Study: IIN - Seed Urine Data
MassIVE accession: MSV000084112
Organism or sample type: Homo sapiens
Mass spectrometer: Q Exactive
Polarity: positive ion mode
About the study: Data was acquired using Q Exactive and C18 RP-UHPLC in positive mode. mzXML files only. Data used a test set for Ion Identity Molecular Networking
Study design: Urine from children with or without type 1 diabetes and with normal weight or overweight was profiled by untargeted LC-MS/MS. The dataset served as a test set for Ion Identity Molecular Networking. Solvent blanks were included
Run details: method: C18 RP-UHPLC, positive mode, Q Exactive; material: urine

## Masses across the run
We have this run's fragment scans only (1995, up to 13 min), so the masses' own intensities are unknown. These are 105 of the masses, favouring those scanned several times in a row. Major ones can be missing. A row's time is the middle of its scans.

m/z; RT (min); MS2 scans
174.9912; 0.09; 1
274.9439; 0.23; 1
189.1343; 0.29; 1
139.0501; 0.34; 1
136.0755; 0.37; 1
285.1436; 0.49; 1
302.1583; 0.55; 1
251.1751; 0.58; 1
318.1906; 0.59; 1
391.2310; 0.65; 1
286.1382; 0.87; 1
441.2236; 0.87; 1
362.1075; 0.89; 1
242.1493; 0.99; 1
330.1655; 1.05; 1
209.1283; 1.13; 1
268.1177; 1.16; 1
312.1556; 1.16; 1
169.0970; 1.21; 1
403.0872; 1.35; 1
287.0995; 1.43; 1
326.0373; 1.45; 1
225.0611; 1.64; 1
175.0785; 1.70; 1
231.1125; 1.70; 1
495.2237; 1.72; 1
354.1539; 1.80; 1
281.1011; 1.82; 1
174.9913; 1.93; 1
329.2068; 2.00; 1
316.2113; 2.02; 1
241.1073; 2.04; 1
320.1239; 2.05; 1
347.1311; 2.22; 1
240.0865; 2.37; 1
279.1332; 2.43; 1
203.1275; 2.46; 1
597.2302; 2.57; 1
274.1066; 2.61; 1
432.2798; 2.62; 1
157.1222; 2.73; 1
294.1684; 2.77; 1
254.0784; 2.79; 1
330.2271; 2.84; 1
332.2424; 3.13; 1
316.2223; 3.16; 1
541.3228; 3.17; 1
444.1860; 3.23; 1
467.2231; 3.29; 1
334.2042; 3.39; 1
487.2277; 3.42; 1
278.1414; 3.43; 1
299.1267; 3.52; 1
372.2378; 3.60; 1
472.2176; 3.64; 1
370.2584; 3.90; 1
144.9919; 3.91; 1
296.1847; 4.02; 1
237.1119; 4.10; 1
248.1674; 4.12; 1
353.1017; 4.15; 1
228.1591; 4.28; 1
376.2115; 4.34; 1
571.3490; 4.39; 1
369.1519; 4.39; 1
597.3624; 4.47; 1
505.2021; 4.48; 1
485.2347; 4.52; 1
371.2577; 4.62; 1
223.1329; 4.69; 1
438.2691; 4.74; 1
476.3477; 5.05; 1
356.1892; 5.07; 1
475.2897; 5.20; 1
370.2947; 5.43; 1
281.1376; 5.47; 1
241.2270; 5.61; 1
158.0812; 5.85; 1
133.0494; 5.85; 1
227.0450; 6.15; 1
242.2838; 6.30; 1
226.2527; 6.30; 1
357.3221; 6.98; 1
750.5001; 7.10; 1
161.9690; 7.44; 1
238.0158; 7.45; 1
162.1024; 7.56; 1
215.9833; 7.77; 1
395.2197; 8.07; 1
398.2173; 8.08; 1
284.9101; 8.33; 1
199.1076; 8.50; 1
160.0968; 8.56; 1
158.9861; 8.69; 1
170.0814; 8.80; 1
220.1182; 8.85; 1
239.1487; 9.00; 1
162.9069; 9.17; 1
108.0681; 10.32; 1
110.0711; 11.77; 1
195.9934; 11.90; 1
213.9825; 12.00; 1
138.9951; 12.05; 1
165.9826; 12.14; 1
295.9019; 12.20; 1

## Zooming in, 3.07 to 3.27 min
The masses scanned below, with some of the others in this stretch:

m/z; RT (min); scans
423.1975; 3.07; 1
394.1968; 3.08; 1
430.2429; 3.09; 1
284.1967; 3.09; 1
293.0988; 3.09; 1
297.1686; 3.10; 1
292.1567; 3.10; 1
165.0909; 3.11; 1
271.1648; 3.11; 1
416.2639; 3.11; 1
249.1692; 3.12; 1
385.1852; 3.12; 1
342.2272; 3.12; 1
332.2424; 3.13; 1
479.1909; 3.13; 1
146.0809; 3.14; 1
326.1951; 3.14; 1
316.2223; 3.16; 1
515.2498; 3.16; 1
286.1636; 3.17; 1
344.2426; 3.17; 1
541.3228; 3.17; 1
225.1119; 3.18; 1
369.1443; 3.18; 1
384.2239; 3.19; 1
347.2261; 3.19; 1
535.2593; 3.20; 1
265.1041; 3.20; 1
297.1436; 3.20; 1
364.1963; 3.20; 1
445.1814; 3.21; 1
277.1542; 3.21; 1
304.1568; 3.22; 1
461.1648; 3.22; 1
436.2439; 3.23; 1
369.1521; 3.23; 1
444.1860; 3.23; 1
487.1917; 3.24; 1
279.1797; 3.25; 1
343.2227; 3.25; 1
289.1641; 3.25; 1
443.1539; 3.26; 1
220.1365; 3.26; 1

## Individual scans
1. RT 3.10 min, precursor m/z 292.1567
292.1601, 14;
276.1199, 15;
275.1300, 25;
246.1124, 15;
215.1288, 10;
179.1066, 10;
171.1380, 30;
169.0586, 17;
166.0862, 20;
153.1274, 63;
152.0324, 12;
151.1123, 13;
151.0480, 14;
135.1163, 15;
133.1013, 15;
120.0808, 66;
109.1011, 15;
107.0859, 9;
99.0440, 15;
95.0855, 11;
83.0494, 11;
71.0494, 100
Best ion formula, uncertain: C13H26NO4S+. A better scan would help confirm this. Confidence 0.78.
Peak assignments: 71.0494 C4H7O+ | 83.0494 C5H7O+ | 95.0855 C7H11+ | 99.0440 C5H7O2+ | 107.0859 C8H11+ | 109.1011 C8H13+ | 133.1013 C10H13+ | 135.1163 C10H15+ | 151.1123 C10H15O+ | 153.1274 C10H17O+ | 171.1380 C10H19O2+ | 179.1066 C11H15O2+ | 275.1300 C13H23O4S+ (loss of NH3) | 292.1601 C13H26NO4S+ precursor

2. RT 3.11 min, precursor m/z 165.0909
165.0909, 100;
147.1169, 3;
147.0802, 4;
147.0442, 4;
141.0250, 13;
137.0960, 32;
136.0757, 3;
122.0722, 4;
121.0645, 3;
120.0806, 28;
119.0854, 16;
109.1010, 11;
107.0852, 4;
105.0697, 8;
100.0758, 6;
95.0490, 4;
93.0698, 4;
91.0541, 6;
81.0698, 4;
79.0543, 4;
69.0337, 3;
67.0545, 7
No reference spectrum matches. No formula scored well. Mass differences fit H2O to 147.0802, CO to 137.0960, CH2O2 to 119.0854, C2H4O2 to 105.0697. Small ions: 137.0960 C9H13O+, 136.0757 C8H10NO+, 120.0806 C8H10N+, 119.0854 C9H11+, 109.1010 C8H13+, 107.0852 C8H11+, 105.0697 C8H9+, 95.0490 C6H7O+, 93.0698 C7H9+, 91.0541 C7H7+, 81.0698 C6H9+, 79.0543 C6H7+, 69.0337 C4H5O+, 67.0545 C5H7+. Possible markers: 120.0806 (phenylalanine immonium), 91.0541 (benzyl or tropylium).

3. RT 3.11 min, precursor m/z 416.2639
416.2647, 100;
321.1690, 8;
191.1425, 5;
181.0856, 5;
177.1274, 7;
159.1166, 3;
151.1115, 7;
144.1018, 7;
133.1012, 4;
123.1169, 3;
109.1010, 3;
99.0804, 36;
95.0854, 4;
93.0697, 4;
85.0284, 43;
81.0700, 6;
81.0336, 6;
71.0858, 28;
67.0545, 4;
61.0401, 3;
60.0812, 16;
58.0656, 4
Tentatively the lipid CAR 14:2;O3 (C21H37NO7, [M+H]+). Confidence 0.57.
Peak assignments: 58.0656 C3H8N+ | 60.0812 C3H10N+ | 67.0545 C5H7+ | 71.0858 C5H11+ | 81.0336 C5H5O+ | 81.0700 C6H9+ | 85.0284 C4H5O2+ | 93.0697 C7H9+ | 95.0854 C7H11+ | 99.0804 C6H11O+ | 109.1010 C8H13+ | 123.1169 C9H15+ | 133.1012 C10H13+ | 144.1018 C7H14NO2+ | 151.1115 C10H15O+ | 159.1166 C12H15+ | 177.1274 C12H17O+ | 181.0856 C10H13O3+ | 191.1425 C13H19O+ | 321.1690 C18H25O5+ | 416.2647 C21H38NO7+ precursor

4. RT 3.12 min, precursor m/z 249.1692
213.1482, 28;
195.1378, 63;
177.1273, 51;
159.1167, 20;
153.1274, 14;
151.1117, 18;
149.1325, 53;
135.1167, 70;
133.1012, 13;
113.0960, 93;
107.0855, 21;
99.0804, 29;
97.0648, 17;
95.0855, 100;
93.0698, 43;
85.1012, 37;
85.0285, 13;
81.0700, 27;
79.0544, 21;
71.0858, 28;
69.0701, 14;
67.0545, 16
Likely formula C12H24O5 ([M+H]+, ion C12H25O5+). Confidence 1.00.
Peak assignments: 67.0545 C5H7+ | 69.0701 C5H9+ | 71.0858 C5H11+ | 79.0544 C6H7+ | 81.0700 C6H9+ | 85.0285 C4H5O2+ | 85.1012 C6H13+ | 93.0698 C7H9+ | 95.0855 C7H11+ | 97.0648 C6H9O+ | 99.0804 C6H11O+ | 107.0855 C8H11+ | 113.0960 C7H13O+ | 133.1012 C10H13+ | 135.1167 C10H15+ | 149.1325 C11H17+ | 151.1117 C10H15O+ | 153.1274 C10H17O+ | 159.1167 C12H15+ | 177.1273 C12H17O+ | 195.1378 C12H19O2+ (loss of 3 H2O) | 213.1482 C12H21O3+ (loss of 2 H2O)

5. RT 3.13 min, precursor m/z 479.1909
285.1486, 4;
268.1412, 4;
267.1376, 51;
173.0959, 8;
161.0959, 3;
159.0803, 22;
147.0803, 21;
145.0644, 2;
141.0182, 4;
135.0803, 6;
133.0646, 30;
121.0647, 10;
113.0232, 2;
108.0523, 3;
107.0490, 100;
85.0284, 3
Likely formula C24H30O10 ([M+H]+, ion C24H31O10+). Confidence 0.96. Class: Lignan glycosides.
Peak assignments: 107.0490 C7H7O+ | 121.0647 C8H9O+ | 133.0646 C9H9O+ | 135.0803 C9H11O+ | 141.0182 C6H5O4+ | 147.0803 C10H11O+ | 159.0803 C11H11O+ | 173.0959 C12H13O+ | 267.1376 C18H19O2+
Ranked candidates for C24H30O10 [M+H]+: Enterodiol glucuronide, O=C(O)C1OC(Oc2cccc(CC(CO)C(CO)Cc3cccc(O)c3)c2)C(O)C(O)C1O (0.11) | none of these (0.89)

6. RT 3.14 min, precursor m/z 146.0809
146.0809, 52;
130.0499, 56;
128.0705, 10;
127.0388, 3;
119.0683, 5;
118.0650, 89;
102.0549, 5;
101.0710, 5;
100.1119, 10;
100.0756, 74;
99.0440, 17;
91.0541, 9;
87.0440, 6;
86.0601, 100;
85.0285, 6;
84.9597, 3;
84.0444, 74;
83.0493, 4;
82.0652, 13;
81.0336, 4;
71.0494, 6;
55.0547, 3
Likely formula C6H11NO3 ([M+H]+, ion C6H12NO3+). Confidence 0.90.
Peak assignments: 71.0494 C4H7O+ (loss of C2H5NO2) | 82.0652 C5H8N+ (loss of CH2O2 + H2O) | 84.0444 C4H6NO+ (loss of C2H6O2) | 85.0285 C4H5O2+ (loss of C2H7NO) | 86.0601 C4H8NO+ (loss of C2H4O2) | 87.0440 C4H7O2+ (loss of C2H5NO) | 99.0440 C5H7O2+ (loss of CH5NO) | 100.0756 C5H10NO+ (loss of CH2O2) | 102.0549 C4H8NO2+ (loss of C2H4O) | 128.0705 C6H10NO2+ (loss of H2O) | 130.0499 C5H8NO3+ (loss of CH4) | 146.0809 C6H12NO3+ precursor

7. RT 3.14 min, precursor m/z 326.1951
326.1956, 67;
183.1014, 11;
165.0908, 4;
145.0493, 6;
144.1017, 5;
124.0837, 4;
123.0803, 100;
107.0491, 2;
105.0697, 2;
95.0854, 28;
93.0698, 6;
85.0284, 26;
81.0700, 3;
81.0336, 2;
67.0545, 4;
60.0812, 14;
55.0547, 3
Tentatively the lipid CAR 10:3;O (C17H27NO5, [M+H]+). Confidence 0.58.
Peak assignments: 60.0812 C3H10N+ | 67.0545 C5H7+ | 85.0284 C4H5O2+ | 93.0698 C7H9+ | 95.0854 C7H11+ | 123.0803 C8H11O+ | 144.1017 C7H14NO2+ | 145.0493 C6H9O4+ | 183.1014 C10H15O3+ | 326.1956 C17H28NO5+ precursor

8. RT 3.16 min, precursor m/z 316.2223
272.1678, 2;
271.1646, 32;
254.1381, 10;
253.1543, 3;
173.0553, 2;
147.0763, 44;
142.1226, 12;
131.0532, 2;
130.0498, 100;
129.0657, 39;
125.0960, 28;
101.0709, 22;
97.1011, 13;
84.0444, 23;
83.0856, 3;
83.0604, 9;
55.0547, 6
Likely formula C15H26N2O4 ([M+NH4]+, ion C15H30N3O4+). Confidence 0.77.
Peak assignments: 55.0547 C4H7+ | 83.0604 C4H7N2+ | 84.0444 C4H6NO+ | 97.1011 C7H13+ | 101.0709 C4H9N2O+ | 125.0960 C8H13O+ | 129.0657 C5H9N2O2+ | 130.0498 C5H8NO3+ | 142.1226 C8H16NO+ | 147.0763 C5H11N2O3+ | 271.1646 C13H23N2O4+ (loss of C2H7N)

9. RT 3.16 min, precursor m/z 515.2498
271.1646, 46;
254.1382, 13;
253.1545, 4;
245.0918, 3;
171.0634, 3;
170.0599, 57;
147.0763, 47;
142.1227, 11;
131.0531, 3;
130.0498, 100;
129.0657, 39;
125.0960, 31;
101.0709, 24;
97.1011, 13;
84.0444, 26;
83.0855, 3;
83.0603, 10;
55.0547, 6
Best ion formula, uncertain: C26H35N4O7+. Confidence 0.81. Class: Carboxylic acids and derivatives.
Peak assignments: 55.0547 C4H7+ | 83.0603 C4H7N2+ | 84.0444 C4H6NO+ | 97.1011 C7H13+ | 101.0709 C4H9N2O+ | 125.0960 C8H13O+ | 129.0657 C5H9N2O2+ | 130.0498 C5H8NO3+ | 142.1227 C8H16NO+ | 147.0763 C5H11N2O3+ | 170.0599 C11H8NO+ | 253.1545 C13H21N2O3+ | 254.1382 C13H20NO4+ | 271.1646 C13H23N2O4+

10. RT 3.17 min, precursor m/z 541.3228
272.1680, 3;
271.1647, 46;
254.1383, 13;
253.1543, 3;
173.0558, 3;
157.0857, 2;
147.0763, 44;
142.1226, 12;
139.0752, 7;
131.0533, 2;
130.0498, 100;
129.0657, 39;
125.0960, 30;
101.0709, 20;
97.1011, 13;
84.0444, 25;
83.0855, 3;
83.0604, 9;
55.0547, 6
Best ion formula, uncertain: C26H45N4O8+. Confidence 0.85. Class: Carboxylic acids and derivatives.
Peak assignments: 55.0547 C4H7+ | 83.0604 C4H7N2+ | 84.0444 C4H6NO+ | 97.1011 C7H13+ | 101.0709 C4H9N2O+ | 125.0960 C8H13O+ | 129.0657 C5H9N2O2+ | 130.0498 C5H8NO3+ | 139.0752 C8H11O2+ | 142.1226 C8H16NO+ | 147.0763 C5H11N2O3+ | 254.1383 C13H20NO4+ | 271.1647 C13H23N2O4+

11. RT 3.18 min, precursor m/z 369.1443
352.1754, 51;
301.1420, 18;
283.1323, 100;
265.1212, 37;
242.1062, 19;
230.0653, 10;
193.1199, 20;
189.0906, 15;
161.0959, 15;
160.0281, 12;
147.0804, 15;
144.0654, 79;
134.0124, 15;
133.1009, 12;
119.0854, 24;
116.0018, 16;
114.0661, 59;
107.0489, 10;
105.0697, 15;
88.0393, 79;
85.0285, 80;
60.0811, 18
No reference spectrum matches. No formula scored well. Small ions: 144.0654 C6H10NO3+, 133.1009 C10H13+, 119.0854 C9H11+, 114.0661 C4H8N3O+, 107.0489 C7H7O+, 105.0697 C8H9+, 88.0393 C3H6NO2+, 85.0285 C4H5O2+, 60.0811 C3H10N+. Possible markers: 85.0285 (the acylcarnitine marker).

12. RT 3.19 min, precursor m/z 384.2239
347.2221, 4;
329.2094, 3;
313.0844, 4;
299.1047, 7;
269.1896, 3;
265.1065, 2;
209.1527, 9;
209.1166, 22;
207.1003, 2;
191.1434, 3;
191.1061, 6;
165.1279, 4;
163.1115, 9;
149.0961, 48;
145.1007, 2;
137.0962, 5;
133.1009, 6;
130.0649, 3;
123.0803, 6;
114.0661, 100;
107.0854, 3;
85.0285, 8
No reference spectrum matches. Tentative formulas, best first: C17H30N5O5+, score 0.20. Small ions: 163.1115 C11H15O+, 149.0961 C10H13O+, 133.1009 C10H13+, 123.0803 C8H11O+, 114.0661 C4H8N3O+, 85.0285 C4H5O2+.

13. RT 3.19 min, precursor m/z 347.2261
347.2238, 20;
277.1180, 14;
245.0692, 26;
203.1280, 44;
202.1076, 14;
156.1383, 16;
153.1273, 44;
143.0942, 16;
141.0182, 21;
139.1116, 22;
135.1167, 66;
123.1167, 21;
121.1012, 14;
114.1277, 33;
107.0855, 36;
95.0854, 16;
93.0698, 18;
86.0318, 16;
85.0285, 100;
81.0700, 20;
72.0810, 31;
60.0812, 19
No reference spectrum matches. No formula scored well. Small ions: 153.1273 C10H17O+, 141.0182 C6H5O4+, 139.1116 C9H15O+, 135.1167 C10H15+, 123.1167 C9H15+, 121.1012 C9H13+, 114.1277 C7H16N+, 107.0855 C8H11+, 95.0854 C7H11+, 93.0698 C7H9+, 85.0285 C4H5O2+, 81.0700 C6H9+, 72.0810 C4H10N+, 60.0812 C3H10N+. Possible markers: 85.0285 (the acylcarnitine marker).

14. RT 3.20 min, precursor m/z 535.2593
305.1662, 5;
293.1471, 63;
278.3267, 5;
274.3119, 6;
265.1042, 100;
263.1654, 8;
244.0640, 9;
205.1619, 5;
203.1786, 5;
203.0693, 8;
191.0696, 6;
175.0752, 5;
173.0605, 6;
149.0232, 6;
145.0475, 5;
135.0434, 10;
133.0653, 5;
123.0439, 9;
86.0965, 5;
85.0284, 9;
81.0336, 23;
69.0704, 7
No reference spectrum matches. No formula scored well. Small ions: 123.0439 C7H7O2+, 86.0965 C5H12N+, 85.0284 C4H5O2+, 81.0336 C5H5O+, 69.0704 C5H9+.

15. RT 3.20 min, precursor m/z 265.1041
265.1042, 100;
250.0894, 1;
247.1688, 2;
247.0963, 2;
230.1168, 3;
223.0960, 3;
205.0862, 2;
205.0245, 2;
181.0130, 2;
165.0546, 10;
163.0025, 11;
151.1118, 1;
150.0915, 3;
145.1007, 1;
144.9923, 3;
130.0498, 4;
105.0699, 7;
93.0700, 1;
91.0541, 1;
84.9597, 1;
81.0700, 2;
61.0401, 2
Best ion formula, uncertain: C12H18NaO5+. A better scan would help confirm this.

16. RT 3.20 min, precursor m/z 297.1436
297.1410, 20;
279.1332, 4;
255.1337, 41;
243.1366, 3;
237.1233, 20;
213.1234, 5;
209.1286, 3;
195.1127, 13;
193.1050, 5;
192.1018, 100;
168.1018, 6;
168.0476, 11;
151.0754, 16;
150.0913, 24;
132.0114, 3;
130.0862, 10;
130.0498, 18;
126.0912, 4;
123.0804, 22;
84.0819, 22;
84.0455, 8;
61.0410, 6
Likely formula C14H20N2O5 ([M+H]+, ion C14H21N2O5+). Confidence 0.89.
Peak assignments: 123.0804 C8H11O+ | 126.0912 C7H12NO+ | 130.0498 C5H8NO3+ | 130.0862 C6H12NO2+ | 150.0913 C9H12NO+ | 151.0754 C9H11O2+ | 168.1018 C9H14NO2+ | 192.1018 C11H14NO2+ | 195.1127 C10H15N2O2+ | 213.1234 C10H17N2O3+ (loss of C4H4O2) | 237.1233 C12H17N2O3+ (loss of C2H4O2) | 255.1337 C12H19N2O4+ (loss of C2H2O) | 297.1410 C14H21N2O5+ precursor

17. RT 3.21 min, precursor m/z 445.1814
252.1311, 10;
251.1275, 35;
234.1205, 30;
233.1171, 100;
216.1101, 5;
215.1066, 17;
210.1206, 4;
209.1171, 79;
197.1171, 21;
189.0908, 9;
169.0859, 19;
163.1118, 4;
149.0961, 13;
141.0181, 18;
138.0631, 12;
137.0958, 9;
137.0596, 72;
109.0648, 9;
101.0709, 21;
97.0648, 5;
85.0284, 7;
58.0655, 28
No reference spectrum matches. Tentative formulas, best first: C19H29N2O10+, score 0.62. Assuming C19H29N2O10+: assigned product ions: 251.1275 C14H19O4+, 233.1171 C14H17O3+, 215.1066 C14H15O2+, 209.1171 C12H17O3+, 197.1171 C11H17O3+, 189.0908 C12H13O2+, 169.0859 C9H13O3+, 163.1118 C11H15O+, 149.0961 C10H13O+, 141.0181 C6H5O4+, 137.0958 C9H13O+, 137.0596 C8H9O2+, 109.0648 C7H9O+, 101.0709 C4H9N2O+, 97.0648 C6H9O+, 85.0284 C4H5O2+, 58.0655 C3H8N+.

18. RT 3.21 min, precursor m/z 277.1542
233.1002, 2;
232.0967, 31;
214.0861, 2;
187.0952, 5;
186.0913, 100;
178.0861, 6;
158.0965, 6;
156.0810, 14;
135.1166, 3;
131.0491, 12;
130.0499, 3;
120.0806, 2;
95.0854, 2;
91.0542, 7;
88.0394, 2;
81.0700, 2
Best ion formula, uncertain: C15H21N2O3+. This ion alone may not settle the call. Confidence 0.68.
Peak assignments: 91.0542 C7H7+ | 131.0491 C9H7O+ | 156.0810 C11H10N+ | 158.0965 C11H12N+ | 178.0861 C10H12NO2+ (loss of C5H9NO) | 186.0913 C12H12NO+ (loss of C3H9NO2) | 232.0967 C13H14NO3+ (loss of C2H7N)

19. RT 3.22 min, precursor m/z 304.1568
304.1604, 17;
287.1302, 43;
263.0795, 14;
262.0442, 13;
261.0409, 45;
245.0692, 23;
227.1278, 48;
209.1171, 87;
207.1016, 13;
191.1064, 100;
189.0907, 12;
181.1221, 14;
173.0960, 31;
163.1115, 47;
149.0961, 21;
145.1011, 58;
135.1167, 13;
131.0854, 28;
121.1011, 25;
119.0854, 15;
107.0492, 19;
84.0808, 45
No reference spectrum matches. Tentative formulas, best first: C14H26NO4S+, score 0.69. Assuming C14H26NO4S+: peaks explained: 287.1302 C14H23O4S+, 227.1278 C12H19O4+, 209.1171 C12H17O3+, 207.1016 C12H15O3+, 191.1064 C12H15O2+, 189.0907 C12H13O2+, 181.1221 C11H17O2+, 173.0960 C12H13O+, 163.1115 C11H15O+, 149.0961 C10H13O+, 145.1011 C11H13+, 135.1167 C10H15+, 131.0854 C10H11+, 121.1011 C9H13+, 119.0854 C9H11+, 107.0492 C7H7O+. Mass differences fit NH3 to 287.1302.

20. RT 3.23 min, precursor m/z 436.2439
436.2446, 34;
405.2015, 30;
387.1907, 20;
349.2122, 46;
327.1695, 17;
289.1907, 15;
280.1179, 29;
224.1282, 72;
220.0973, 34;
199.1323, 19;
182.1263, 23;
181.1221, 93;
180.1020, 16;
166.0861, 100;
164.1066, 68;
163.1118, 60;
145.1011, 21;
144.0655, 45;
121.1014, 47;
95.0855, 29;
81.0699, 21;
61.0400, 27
Best ion formula, uncertain: C22H34N3O6+. Confidence 0.63.
Peak assignments: 81.0699 C6H9+ | 95.0855 C7H11+ | 121.1014 C9H13+ | 144.0655 C6H10NO3+ | 145.1011 C11H13+ | 163.1118 C11H15O+ | 164.1066 C10H14NO+ | 166.0861 C9H12NO2+ | 180.1020 C10H14NO2+ | 181.1221 C11H17O2+ | 199.1323 C11H19O3+ | 220.0973 C12H14NO3+ | 224.1282 C12H18NO3+ | 280.1179 C14H18NO5+ | 289.1907 C17H25N2O2+ | 327.1695 C19H23N2O3+ | 349.2122 C19H29N2O4+ (loss of C3H5NO2) | 387.1907 C21H27N2O5+ | 405.2015 C21H29N2O6+ (loss of CH5N) | 436.2446 C22H34N3O6+ precursor

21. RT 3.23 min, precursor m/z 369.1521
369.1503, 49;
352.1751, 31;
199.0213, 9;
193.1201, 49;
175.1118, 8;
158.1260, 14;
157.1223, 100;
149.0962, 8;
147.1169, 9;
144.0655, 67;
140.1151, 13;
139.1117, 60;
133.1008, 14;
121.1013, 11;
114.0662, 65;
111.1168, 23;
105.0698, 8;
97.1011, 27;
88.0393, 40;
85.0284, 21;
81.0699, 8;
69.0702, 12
Likely formula C16H26O8 ([M+Na]+, ion C16H26NaO8+). A better scan would help confirm this. Confidence 0.86.
Peak assignments: 69.0702 C5H9+ | 81.0699 C6H9+ | 85.0284 C4H5O2+ | 97.1011 C7H13+ | 105.0698 C8H9+ | 111.1168 C8H15+ | 121.1013 C9H13+ | 133.1008 C10H13+ | 139.1117 C9H15O+ | 147.1169 C11H15+ | 149.0962 C10H13O+ | 157.1223 C9H17O2+ | 175.1118 C12H15O+ | 193.1201 C10H18NaO2+ | 199.0213 C6H8NaO6+ | 369.1503 C16H26NaO8+ precursor

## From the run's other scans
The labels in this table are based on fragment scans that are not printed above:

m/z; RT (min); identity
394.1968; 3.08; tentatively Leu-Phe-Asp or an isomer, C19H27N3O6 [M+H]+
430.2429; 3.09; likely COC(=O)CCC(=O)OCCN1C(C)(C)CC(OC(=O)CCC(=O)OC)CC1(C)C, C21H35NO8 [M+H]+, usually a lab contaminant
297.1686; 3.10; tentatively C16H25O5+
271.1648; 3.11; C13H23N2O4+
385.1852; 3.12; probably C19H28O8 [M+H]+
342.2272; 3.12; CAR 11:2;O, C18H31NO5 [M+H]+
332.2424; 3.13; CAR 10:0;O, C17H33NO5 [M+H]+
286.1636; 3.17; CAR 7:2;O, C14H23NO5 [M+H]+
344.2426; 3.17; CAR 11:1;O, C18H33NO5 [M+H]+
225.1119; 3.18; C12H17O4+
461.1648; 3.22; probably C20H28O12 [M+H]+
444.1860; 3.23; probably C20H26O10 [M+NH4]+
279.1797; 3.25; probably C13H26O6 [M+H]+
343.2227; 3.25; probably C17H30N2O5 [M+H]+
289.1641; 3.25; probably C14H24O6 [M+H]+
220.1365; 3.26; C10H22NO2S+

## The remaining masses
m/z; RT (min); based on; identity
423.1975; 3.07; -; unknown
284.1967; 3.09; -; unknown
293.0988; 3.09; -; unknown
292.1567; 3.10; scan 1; tentatively C13H26NO4S+
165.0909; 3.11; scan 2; unknown
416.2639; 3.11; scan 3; tentatively CAR 14:2;O3, C21H37NO7 [M+H]+
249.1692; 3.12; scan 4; probably C12H24O5 [M+H]+
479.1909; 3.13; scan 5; probably C24H30O10 [M+H]+
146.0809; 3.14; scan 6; probably C6H11NO3 [M+H]+
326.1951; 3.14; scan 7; tentatively CAR 10:3;O, C17H27NO5 [M+H]+
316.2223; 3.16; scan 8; probably C15H26N2O4 [M+NH4]+
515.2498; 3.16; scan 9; tentatively C26H35N4O7+
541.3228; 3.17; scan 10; tentatively C26H45N4O8+
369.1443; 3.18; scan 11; unknown
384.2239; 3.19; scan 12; unknown
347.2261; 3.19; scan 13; unknown
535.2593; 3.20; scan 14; unknown
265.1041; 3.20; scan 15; tentatively C12H18NaO5+
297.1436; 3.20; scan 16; probably C14H20N2O5 [M+H]+
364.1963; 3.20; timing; probably [M+NH4]+ of the molecule that gives 369.1521 (C16H26O8)
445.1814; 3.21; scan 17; unknown
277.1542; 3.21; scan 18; tentatively C15H21N2O3+
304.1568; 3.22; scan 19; unknown
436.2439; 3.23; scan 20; tentatively C22H34N3O6+
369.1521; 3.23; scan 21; probably C16H26O8 [M+Na]+
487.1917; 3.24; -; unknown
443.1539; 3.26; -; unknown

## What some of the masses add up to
- At 3.23 min, 2 masses probably come from one molecule, C16H26O8: 369.1521 [M+Na]+ and 364.1963 [M+NH4]+.